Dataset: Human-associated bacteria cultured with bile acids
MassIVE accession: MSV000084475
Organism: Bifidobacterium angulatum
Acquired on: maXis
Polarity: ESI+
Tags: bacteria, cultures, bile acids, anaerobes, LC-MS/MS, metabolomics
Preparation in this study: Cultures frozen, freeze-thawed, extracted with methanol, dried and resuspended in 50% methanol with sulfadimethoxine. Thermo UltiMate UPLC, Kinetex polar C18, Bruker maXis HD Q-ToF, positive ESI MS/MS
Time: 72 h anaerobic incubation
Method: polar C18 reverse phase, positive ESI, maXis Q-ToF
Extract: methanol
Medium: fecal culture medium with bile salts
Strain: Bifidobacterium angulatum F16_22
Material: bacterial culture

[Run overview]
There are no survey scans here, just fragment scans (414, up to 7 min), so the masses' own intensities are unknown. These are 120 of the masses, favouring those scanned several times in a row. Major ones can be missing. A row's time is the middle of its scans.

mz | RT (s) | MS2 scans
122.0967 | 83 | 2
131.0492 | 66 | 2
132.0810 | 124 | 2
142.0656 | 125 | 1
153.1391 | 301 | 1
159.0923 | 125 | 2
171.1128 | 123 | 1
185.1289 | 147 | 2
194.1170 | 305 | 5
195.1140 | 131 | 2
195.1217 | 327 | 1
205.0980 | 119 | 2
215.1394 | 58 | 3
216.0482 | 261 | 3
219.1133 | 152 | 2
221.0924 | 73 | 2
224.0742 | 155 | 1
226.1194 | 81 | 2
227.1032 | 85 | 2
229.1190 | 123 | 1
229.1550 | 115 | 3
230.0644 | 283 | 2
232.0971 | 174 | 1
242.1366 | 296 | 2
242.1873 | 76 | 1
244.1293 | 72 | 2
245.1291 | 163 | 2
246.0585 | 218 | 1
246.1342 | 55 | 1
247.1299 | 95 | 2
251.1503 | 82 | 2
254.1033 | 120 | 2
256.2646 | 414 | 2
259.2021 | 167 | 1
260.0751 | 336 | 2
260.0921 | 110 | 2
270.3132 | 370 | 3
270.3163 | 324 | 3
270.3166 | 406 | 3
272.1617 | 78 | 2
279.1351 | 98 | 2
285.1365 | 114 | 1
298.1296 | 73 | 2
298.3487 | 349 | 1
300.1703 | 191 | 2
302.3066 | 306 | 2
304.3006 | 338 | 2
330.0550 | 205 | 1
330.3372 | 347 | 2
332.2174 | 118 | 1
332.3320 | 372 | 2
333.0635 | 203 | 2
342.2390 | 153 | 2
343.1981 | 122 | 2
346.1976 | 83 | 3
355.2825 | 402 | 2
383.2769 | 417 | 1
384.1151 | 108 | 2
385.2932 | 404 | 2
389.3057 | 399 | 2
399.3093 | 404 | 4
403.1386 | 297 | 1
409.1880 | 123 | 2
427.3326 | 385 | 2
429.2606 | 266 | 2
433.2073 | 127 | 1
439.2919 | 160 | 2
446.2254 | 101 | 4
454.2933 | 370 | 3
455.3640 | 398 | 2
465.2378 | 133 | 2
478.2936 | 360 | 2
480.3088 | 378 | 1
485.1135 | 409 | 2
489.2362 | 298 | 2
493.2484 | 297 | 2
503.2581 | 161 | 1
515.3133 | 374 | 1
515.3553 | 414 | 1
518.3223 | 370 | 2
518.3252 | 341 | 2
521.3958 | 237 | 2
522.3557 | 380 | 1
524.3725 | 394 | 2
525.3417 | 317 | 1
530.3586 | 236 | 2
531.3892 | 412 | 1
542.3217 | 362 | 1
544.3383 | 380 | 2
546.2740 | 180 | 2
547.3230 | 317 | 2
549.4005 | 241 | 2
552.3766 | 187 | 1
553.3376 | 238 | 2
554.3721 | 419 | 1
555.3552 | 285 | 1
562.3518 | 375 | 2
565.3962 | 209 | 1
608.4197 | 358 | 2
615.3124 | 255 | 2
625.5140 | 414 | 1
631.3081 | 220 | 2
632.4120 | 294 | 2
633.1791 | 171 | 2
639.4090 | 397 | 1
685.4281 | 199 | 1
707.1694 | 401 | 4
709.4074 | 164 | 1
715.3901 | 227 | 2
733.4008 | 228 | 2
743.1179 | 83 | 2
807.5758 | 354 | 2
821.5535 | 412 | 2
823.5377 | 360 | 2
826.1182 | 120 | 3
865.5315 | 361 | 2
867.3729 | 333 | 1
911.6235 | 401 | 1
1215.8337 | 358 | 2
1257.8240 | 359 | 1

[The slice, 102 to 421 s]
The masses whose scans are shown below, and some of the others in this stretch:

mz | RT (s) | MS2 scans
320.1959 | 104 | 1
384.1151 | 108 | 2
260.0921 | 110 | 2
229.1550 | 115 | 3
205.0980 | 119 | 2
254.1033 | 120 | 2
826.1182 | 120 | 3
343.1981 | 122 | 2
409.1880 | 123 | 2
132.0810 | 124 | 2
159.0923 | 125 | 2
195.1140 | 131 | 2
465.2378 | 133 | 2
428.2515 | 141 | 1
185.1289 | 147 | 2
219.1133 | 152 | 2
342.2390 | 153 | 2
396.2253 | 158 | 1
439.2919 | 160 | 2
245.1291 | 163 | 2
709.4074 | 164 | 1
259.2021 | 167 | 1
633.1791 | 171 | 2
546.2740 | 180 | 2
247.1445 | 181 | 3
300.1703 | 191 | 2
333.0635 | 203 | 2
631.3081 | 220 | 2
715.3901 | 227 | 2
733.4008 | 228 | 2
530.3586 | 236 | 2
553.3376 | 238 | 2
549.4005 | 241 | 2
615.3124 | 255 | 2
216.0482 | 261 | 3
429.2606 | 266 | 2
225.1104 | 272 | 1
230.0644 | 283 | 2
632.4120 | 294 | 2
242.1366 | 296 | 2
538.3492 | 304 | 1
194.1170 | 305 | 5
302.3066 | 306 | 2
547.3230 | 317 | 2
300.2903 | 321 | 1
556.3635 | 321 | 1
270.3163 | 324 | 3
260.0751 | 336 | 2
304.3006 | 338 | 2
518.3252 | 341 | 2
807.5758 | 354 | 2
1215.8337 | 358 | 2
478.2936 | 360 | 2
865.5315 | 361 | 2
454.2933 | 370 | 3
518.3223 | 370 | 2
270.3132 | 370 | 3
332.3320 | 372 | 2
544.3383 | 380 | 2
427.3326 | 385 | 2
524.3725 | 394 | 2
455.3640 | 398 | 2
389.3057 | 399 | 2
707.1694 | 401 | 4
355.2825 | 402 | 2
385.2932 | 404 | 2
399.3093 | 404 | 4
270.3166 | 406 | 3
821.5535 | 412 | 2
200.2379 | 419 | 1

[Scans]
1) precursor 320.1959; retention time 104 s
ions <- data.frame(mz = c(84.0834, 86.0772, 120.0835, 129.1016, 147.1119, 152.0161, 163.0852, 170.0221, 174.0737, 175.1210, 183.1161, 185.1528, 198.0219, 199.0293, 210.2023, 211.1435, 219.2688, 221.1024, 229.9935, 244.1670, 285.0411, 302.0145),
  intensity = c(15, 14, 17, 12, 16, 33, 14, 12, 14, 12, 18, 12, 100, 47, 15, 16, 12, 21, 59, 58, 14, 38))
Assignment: Fragments with one fitting formula: 147.1119 C6H15N2O2+.

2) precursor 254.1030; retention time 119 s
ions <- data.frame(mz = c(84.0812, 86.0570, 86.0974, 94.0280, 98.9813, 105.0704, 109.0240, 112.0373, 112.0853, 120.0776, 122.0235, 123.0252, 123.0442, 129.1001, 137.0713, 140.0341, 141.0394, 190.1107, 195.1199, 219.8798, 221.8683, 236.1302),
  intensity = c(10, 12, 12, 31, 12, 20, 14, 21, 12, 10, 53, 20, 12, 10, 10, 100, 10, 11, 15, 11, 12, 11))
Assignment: C12H16NO5+; most likely C12H15NO5 as [M+H]+. No structure assigned.
Peaks:
- 84.0812 C5H10N+
- 86.0974 C5H12N+
- 94.0280 C5H4NO+
- 105.0704 C8H9+
- 122.0235 C6H4NO2+
- 123.0442 C7H7O2+
- 140.0341 C6H6NO3+

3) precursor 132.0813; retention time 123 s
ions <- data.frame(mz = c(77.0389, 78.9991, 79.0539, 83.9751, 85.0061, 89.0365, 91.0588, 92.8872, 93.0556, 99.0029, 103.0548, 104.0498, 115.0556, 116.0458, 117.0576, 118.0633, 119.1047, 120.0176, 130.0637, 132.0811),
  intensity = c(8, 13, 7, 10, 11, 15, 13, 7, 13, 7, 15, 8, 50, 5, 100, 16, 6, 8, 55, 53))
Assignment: Ion formula C9H10N+; adduct and structure open. A better scan would help confirm this.

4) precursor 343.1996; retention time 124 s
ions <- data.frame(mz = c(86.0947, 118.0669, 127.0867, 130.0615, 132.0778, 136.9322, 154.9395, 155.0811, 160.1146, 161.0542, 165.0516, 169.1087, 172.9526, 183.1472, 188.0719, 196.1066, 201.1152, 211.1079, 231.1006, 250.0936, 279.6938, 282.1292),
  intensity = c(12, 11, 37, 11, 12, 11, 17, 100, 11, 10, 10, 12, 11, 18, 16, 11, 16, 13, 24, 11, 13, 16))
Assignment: Best ion formula, uncertain: C15H27N4O5+. A better scan would help confirm this.
Peaks:
- 127.0867 C6H11N2O+
- 130.0615 C4H8N3O2+
- 155.0811 C7H11N2O2+
- 165.0516 C4H9N2O5+
- 169.1087 C7H13N4O+
- 201.1152 C13H15NO+•
- 211.1079 C10H15N2O3+
- 250.0936 C12H14N2O4+•

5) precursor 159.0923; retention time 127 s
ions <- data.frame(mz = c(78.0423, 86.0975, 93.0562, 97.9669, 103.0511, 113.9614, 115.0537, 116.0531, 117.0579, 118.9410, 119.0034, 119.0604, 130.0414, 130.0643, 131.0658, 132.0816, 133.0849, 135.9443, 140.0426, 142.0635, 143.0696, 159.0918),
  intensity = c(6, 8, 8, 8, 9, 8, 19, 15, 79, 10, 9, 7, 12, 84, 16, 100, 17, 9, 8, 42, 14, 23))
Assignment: C10H11N2+; most likely C10H10N2 as [M+H]+. No structure assigned. Likely class: Indoles and derivatives. A better scan would help confirm this.
Peaks:
- 115.0537 C9H7+ (loss of CH4N2)
- 117.0579 C8H7N+•
- 130.0643 C9H8N+ (loss of CH3N)
- 132.0816 C9H10N+ (loss of HCN)
- 159.0918 C10H11N2+ (precursor)
Possible structures for C10H10N2 [M+H]+ (probability):
- 1,2,3,4-tetrahydropyrrolo[2,3-b]indole, c1ccc2c3c([nH]c2c1)NCC3 0.35
- 3-(aziridin-2-yl)-1H-indole, c1ccc2c(C3CN3)c[nH]c2c1 0.09
- 2-(1H-indol-3-yl)ethanimine, N=CCc1c[nH]c2ccccc12 0.06
- other 0.50

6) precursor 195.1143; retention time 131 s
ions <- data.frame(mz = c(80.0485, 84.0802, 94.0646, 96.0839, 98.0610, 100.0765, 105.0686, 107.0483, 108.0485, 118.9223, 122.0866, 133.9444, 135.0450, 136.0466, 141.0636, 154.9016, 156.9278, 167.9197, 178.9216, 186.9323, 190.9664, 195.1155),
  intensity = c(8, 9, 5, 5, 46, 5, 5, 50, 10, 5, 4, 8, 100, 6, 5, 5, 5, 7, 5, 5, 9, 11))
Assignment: Not annotated.

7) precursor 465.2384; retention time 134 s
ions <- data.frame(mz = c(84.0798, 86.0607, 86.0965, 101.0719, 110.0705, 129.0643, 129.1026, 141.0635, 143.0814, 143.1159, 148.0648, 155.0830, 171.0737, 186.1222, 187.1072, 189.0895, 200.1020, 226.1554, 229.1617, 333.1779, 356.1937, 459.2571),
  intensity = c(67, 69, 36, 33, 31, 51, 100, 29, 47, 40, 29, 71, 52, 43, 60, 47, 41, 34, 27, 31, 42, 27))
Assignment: Fragments with one fitting formula: 143.0814 C6H11N2O2+, 129.1026 C6H13N2O+, 110.0705 C5H8N3+, 86.0965 C5H12N+, 86.0607 C4H8NO+, 84.0798 C5H10N+. Possible markers: 110.0705 (histidine immonium), 86.0965 (leucine or isoleucine immonium), 84.0798 (lysine or pipecolate immonium).

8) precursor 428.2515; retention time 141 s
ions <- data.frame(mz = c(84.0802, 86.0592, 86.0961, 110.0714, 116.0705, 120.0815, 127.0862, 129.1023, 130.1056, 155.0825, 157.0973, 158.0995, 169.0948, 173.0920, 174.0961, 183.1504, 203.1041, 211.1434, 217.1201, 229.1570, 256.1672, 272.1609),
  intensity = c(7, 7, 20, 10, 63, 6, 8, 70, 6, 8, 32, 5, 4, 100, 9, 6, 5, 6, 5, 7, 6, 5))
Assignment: C19H34N5O6+; most likely C19H33N5O6 as [M+H]+. No structure assigned.
Peaks:
- 84.0802 C5H10N+
- 86.0592 C4H8NO+
- 86.0961 C5H12N+
- 110.0714 C5H8N3+
- 116.0705 C5H10NO2+
- 120.0815 C8H10N+
- 127.0862 C6H11N2O+
- 129.1023 C6H13N2O+
- 157.0973 C7H13N2O2+
- 173.0920 C7H13N2O3+
- 211.1434 C11H19N2O2+
- 272.1609 C12H22N3O4+
Possible structures for C19H33N5O6 [M+H]+ (probability):
- CC(C)C(NC(=O)CN)C(=O)NC(C(=O)NCC(=O)N1CCCC1C(=O)O)C(C)C (in silico) 0.10
- other 0.90

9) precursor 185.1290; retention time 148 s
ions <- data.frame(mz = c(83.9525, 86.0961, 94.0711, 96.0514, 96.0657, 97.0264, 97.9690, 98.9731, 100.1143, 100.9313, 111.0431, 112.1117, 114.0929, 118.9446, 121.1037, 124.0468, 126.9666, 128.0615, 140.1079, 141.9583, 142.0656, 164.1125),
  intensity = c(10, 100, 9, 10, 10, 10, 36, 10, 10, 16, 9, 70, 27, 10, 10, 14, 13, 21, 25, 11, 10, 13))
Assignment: Best ion formula, uncertain: C9H17N2O2+.
Peaks:
- 86.0961 C5H12N+ (loss of C4H5NO2)
- 111.0431 C6H7O2+ (loss of C3H10N2)
- 112.1117 C7H14N+ (loss of C2H3NO2)
- 140.1079 C8H14NO+ (loss of CH3NO)

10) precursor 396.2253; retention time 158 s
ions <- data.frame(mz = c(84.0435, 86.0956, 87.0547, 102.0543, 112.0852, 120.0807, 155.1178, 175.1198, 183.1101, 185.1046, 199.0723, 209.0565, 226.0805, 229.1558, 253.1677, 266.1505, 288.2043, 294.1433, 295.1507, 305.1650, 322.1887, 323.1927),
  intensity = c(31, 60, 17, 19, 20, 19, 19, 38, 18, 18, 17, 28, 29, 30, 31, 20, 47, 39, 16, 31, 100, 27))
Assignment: Fragments with one fitting formula: 120.0807 C8H10N+, 102.0543 C4H8NO2+, 87.0547 C3H7N2O+, 86.0956 C5H12N+, 84.0435 C4H6NO+. Possible markers: 120.0807 (phenylalanine immonium), 86.0956 (leucine or isoleucine immonium), 84.0435 (glutamate or glutamine fragment).

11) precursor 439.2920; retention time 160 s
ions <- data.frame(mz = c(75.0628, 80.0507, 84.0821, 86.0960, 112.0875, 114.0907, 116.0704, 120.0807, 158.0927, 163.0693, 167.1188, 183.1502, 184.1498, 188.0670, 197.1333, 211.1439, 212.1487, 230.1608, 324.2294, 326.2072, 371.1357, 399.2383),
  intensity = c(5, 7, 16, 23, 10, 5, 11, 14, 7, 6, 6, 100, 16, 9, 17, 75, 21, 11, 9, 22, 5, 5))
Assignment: Best ion formula, uncertain: C22H39N4O5+.
Peaks:
- 86.0960 C5H12N+
- 112.0875 C5H10N3+
- 114.0907 C6H12NO+
- 116.0704 C5H10NO2+
- 120.0807 C8H10N+
- 158.0927 C6H12N3O2+
- 167.1188 C9H15N2O+
- 183.1502 C10H19N2O+
- 188.0670 C6H10N3O4+
- 197.1333 C15H17+
- 211.1439 C11H19N2O2+
- 326.2072 C16H28N3O4+

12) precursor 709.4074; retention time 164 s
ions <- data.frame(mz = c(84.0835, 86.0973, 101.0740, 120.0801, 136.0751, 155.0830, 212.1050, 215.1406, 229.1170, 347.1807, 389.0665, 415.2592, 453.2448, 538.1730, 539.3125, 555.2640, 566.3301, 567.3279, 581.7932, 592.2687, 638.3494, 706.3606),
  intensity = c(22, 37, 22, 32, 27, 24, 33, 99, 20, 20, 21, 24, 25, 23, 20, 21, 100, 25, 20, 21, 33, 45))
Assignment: Fragments with one fitting formula: 120.0801 C8H10N+, 86.0973 C5H12N+. Possible markers: 120.0801 (phenylalanine immonium), 86.0973 (leucine or isoleucine immonium).

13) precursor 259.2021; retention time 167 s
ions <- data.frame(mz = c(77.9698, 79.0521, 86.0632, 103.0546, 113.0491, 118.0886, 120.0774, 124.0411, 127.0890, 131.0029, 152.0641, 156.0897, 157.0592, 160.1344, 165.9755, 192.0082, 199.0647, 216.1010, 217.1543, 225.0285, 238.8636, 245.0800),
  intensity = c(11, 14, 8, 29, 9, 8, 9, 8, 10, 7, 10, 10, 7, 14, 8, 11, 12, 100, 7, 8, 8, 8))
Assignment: Best ion formula, uncertain: C13H27N2O3+. A better scan would help confirm this. Some main peaks are unassigned, so the spectrum may be mixed.

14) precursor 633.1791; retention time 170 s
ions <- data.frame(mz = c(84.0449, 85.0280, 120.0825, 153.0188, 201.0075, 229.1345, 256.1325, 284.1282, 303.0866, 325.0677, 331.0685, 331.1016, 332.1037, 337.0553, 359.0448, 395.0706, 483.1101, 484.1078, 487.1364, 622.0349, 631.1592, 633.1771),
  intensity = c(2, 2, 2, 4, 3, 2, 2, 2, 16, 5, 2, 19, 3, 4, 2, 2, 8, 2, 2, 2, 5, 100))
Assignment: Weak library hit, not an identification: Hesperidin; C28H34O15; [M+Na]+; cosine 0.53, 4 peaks. Fragments with one fitting formula: 85.0280 C4H5O2+, 84.0449 C4H6NO+.

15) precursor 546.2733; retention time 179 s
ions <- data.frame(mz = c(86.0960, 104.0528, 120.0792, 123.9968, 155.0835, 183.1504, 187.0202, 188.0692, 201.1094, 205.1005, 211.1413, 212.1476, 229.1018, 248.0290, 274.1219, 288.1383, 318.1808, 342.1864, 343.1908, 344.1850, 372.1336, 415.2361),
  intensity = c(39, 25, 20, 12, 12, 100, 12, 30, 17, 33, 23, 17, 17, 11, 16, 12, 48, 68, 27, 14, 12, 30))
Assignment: C27H40N5O5S+; most likely C27H39N5O5S as [M+H]+. No structure assigned. A better scan would help confirm this.
Peaks:
- 86.0960 C5H12N+
- 104.0528 C4H10NS+
- 123.9968 C4H2N3S+
- 188.0692 C9H8N4O+•
- 211.1413 C6H19N4O4+
- 212.1476 C12H22NS+
- 318.1808 C17H24N3O3+
- 344.1850 C20H26NO4+
- 372.1336 C14H22N5O5S+
Possible structures for C27H39N5O5S [M+H]+ (probability):
- CSCCC(N)C(=O)N1CCCC1C(=O)NC(CC(C)C)C(=O)NC(Cc1c[nH]c2ccccc12)C(=O)O (in silico) 0.12
- CCC(C)C(NC(=O)C1CCCN1C(=O)C(N)CCSC)C(=O)NC(Cc1c[nH]c2ccccc12)C(=O)O (in silico) 0.06
- other 0.82

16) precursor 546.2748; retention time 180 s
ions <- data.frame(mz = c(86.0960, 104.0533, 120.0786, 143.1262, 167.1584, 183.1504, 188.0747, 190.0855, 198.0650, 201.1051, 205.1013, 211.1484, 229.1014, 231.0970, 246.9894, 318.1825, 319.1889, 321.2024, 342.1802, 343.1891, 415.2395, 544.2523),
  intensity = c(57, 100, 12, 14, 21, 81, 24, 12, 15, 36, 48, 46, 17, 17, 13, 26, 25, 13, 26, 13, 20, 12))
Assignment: Best ion formula, uncertain: C27H40N5O5S+.
Peaks:
- 86.0960 C5H12N+
- 104.0533 C4H10NS+
- 188.0747 C8H14NO2S+
- 190.0855 C11H12NO2+
- 201.1051 C9H17N2OS+
- 211.1484 C16H19+
- 231.0970 C9H15N2O5+
Possible structures for C27H39N5O5S [M+H]+ (probability):
- CSCCC(N)C(=O)N1CCCC1C(=O)NC(CC(C)C)C(=O)NC(Cc1c[nH]c2ccccc12)C(=O)O (in silico) 0.06
- CCC(C)C(NC(=O)C1CCCN1C(=O)C(N)CCSC)C(=O)NC(Cc1c[nH]c2ccccc12)C(=O)O (in silico) 0.04
- other 0.90

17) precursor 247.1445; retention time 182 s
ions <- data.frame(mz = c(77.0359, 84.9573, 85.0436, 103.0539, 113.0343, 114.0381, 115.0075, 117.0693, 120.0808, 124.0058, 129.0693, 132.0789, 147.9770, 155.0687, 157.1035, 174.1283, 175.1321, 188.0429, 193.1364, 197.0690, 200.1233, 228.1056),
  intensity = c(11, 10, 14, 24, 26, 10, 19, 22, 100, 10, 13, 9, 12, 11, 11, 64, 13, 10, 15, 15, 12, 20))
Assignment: Best ion formula, uncertain: C14H19N2O2+.
Peaks:
- 103.0539 C8H7+
- 113.0343 C4H5N2O2+
- 117.0693 C9H9+
- 120.0808 C8H10N+
- 129.0693 C10H9+
- 174.1283 C12H16N+ (loss of C2H3NO2)

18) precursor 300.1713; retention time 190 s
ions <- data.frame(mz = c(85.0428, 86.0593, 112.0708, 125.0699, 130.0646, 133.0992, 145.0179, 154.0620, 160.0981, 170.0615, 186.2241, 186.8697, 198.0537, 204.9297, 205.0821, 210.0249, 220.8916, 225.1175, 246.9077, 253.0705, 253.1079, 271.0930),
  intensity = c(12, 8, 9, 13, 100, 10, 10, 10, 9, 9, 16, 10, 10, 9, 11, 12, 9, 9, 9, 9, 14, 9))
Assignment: Best ion formula, uncertain: C17H22N3O2+.
Peaks:
- 86.0593 C4H8NO+
- 130.0646 C9H8N+
- 154.0620 C6H8N3O2+

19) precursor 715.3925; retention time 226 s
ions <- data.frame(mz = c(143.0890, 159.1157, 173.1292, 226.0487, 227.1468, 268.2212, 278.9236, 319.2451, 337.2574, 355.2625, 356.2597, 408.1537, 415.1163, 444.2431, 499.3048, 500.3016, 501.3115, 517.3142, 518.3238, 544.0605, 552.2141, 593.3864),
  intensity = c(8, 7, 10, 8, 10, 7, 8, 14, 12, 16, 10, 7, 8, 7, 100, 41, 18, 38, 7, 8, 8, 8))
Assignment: Best ion formula, uncertain: C36H59O14+. Another ion of the same compound would help confirm this.

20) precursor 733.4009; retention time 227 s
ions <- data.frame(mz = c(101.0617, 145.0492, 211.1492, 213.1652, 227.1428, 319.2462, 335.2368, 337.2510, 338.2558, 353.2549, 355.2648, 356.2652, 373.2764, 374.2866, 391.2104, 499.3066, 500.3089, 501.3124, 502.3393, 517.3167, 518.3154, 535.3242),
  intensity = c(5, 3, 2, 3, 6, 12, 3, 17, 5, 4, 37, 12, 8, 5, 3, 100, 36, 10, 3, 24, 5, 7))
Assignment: C36H61O15+; most likely C36H60O15 as [M+H]+. No structure assigned.

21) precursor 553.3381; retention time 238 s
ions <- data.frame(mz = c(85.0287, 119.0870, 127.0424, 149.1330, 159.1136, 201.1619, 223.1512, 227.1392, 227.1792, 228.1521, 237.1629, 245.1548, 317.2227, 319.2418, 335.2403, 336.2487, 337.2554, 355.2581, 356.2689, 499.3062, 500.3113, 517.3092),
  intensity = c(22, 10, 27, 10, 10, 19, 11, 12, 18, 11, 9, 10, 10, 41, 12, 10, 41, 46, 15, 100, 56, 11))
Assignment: Ion formula C30H49O9+; adduct and structure open. A better scan would help confirm this.
Peaks:
- 85.0287 C4H5O2+
- 149.1330 C11H17+
- 227.1792 C17H23+
- 228.1521 C16H20O+•
- 237.1629 C18H21+
- 245.1548 C16H21O2+
- 356.2689 C24H36O2+•
- 499.3062 C30H43O6+ (loss of 3 H2O)
- 500.3113 C30H44O6+•

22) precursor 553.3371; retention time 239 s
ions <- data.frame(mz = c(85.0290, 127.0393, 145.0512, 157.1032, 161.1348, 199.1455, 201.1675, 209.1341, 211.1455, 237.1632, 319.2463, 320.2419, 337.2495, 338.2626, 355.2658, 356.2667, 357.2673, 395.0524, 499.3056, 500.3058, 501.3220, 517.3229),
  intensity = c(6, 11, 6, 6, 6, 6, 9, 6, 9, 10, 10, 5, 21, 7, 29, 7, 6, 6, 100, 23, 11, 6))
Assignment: C30H49O9+; most likely C30H48O9 as [M+H]+. No structure assigned. Likely class: Steroids and steroid derivatives.
Peaks:
- 85.0290 C4H5O2+
- 127.0393 C6H7O3+
- 237.1632 C18H21+
- 319.2463 C17H35O5+
- 499.3056 C30H43O6+ (loss of 3 H2O)

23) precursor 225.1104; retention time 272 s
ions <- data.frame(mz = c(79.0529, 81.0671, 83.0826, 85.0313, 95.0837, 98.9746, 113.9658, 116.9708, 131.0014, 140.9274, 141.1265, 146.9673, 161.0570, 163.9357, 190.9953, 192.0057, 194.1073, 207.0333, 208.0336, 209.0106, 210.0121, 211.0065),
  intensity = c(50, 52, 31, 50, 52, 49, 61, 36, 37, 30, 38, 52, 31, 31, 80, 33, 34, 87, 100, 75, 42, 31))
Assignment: Mass differences fit C6H10O4 to 79.0529.

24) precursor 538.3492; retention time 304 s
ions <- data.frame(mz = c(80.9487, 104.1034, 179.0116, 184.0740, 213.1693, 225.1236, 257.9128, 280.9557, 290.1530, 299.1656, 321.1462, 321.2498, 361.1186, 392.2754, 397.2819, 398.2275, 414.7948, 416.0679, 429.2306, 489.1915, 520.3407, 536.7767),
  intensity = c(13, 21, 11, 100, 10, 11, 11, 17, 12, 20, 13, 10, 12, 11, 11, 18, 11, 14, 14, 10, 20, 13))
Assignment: Best ion formula, uncertain: C26H53NO8P+.

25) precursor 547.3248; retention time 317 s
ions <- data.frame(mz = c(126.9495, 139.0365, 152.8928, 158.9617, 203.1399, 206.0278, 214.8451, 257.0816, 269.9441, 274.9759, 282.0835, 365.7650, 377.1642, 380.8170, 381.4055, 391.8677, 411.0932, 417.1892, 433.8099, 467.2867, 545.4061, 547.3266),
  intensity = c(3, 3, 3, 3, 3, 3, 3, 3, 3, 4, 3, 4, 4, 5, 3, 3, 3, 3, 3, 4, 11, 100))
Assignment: Ion formula C29H48NaO8+; adduct and structure open. Another ion of the same compound would help confirm this.

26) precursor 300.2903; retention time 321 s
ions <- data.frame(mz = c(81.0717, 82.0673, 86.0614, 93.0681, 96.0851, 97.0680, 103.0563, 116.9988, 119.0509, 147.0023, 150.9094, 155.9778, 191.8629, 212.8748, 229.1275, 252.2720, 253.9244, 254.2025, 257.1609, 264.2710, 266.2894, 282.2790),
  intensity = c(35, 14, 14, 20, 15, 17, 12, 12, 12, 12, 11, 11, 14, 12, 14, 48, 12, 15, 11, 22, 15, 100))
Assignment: Ion formula C18H38NO2+; adduct and structure open. Some main peaks are unassigned, so the spectrum may be mixed.

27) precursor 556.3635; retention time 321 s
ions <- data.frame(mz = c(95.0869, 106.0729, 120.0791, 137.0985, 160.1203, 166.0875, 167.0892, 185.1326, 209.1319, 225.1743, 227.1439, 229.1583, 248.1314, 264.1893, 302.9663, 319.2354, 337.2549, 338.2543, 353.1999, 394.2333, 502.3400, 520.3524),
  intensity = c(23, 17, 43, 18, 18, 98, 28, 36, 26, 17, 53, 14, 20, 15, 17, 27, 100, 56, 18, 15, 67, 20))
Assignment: Ion formula C33H50NO6+; adduct and structure open.

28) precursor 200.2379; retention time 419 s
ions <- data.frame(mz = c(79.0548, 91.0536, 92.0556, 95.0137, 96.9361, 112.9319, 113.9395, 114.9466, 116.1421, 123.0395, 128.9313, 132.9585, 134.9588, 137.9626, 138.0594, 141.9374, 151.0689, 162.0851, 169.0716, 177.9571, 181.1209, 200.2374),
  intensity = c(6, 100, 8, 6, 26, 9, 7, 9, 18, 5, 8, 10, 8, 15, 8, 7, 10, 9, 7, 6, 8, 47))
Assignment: Not annotated.

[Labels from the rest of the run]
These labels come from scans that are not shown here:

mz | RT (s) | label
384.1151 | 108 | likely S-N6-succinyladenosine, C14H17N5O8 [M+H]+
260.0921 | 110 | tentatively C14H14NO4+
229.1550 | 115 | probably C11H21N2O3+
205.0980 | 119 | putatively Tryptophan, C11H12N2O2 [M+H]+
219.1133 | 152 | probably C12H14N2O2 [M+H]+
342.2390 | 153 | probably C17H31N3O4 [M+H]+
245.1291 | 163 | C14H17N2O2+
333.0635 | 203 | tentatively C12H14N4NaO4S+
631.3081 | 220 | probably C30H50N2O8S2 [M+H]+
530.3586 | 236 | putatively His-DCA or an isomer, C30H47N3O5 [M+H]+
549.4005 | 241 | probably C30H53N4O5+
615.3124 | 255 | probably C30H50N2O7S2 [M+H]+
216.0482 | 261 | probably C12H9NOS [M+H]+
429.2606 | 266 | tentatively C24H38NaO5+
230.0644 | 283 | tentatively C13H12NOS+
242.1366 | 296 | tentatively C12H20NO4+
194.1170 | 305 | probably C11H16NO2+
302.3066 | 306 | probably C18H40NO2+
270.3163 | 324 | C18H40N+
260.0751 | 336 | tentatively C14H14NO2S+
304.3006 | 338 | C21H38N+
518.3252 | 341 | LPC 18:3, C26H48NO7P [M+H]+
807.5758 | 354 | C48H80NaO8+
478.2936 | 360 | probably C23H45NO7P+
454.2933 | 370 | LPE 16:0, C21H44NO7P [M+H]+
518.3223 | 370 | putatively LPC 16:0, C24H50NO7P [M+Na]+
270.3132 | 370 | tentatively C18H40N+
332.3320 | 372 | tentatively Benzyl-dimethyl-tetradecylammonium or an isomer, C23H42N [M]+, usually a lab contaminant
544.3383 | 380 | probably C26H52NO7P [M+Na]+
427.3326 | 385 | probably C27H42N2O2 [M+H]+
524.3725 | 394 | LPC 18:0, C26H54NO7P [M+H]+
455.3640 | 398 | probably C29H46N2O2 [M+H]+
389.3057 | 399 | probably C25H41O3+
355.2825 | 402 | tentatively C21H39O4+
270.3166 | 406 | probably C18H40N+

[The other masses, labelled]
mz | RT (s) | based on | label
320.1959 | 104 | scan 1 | no label
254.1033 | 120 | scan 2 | probably C12H15NO5 [M+H]+
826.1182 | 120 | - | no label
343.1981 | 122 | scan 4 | tentatively C15H27N4O5+
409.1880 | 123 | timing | probably [2M+H]+ of the molecule that gives 205.0980 (putatively Tryptophan)
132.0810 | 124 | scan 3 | probably C9H10N+
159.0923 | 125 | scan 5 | probably C10H10N2 [M+H]+
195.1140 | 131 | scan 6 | no label
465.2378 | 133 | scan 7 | no label
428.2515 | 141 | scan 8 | probably C19H33N5O6 [M+H]+
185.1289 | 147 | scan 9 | tentatively C9H17N2O2+
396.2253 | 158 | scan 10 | no label
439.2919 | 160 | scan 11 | tentatively C22H39N4O5+
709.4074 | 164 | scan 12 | no label
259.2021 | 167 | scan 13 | tentatively C13H27N2O3+ (the spectrum may be mixed)
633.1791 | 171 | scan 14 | no label
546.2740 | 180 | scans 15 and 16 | probably C27H39N5O5S [M+H]+
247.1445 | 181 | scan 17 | tentatively C14H19N2O2+
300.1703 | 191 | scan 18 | tentatively C17H22N3O2+
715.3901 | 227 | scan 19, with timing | probably [M+H-H2O]+ of the molecule that gives 733.4008 (C36H60O15)
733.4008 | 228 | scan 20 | probably C36H60O15 [M+H]+
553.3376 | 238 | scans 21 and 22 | probably C30H48O9 [M+H]+
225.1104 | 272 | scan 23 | no label
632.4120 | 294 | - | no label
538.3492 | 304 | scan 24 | tentatively C26H53NO8P+
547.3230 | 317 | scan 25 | probably C29H48NaO8+
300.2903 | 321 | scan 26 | probably C18H38NO2+ (the spectrum may be mixed)
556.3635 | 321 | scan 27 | probably C33H50NO6+
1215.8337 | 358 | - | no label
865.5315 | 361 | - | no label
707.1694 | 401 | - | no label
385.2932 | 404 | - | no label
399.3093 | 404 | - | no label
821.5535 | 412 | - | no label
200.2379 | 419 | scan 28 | no label

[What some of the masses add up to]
- At 119 s, 2 masses probably come from one molecule, putatively Tryptophan (C11H12N2O2): 205.0980 [M+H]+ and 409.1880 [2M+H]+.
- At 228 s, 2 masses probably come from one molecule, C36H60O15: 733.4008 [M+H]+ and 715.3901 [M+H-H2O]+.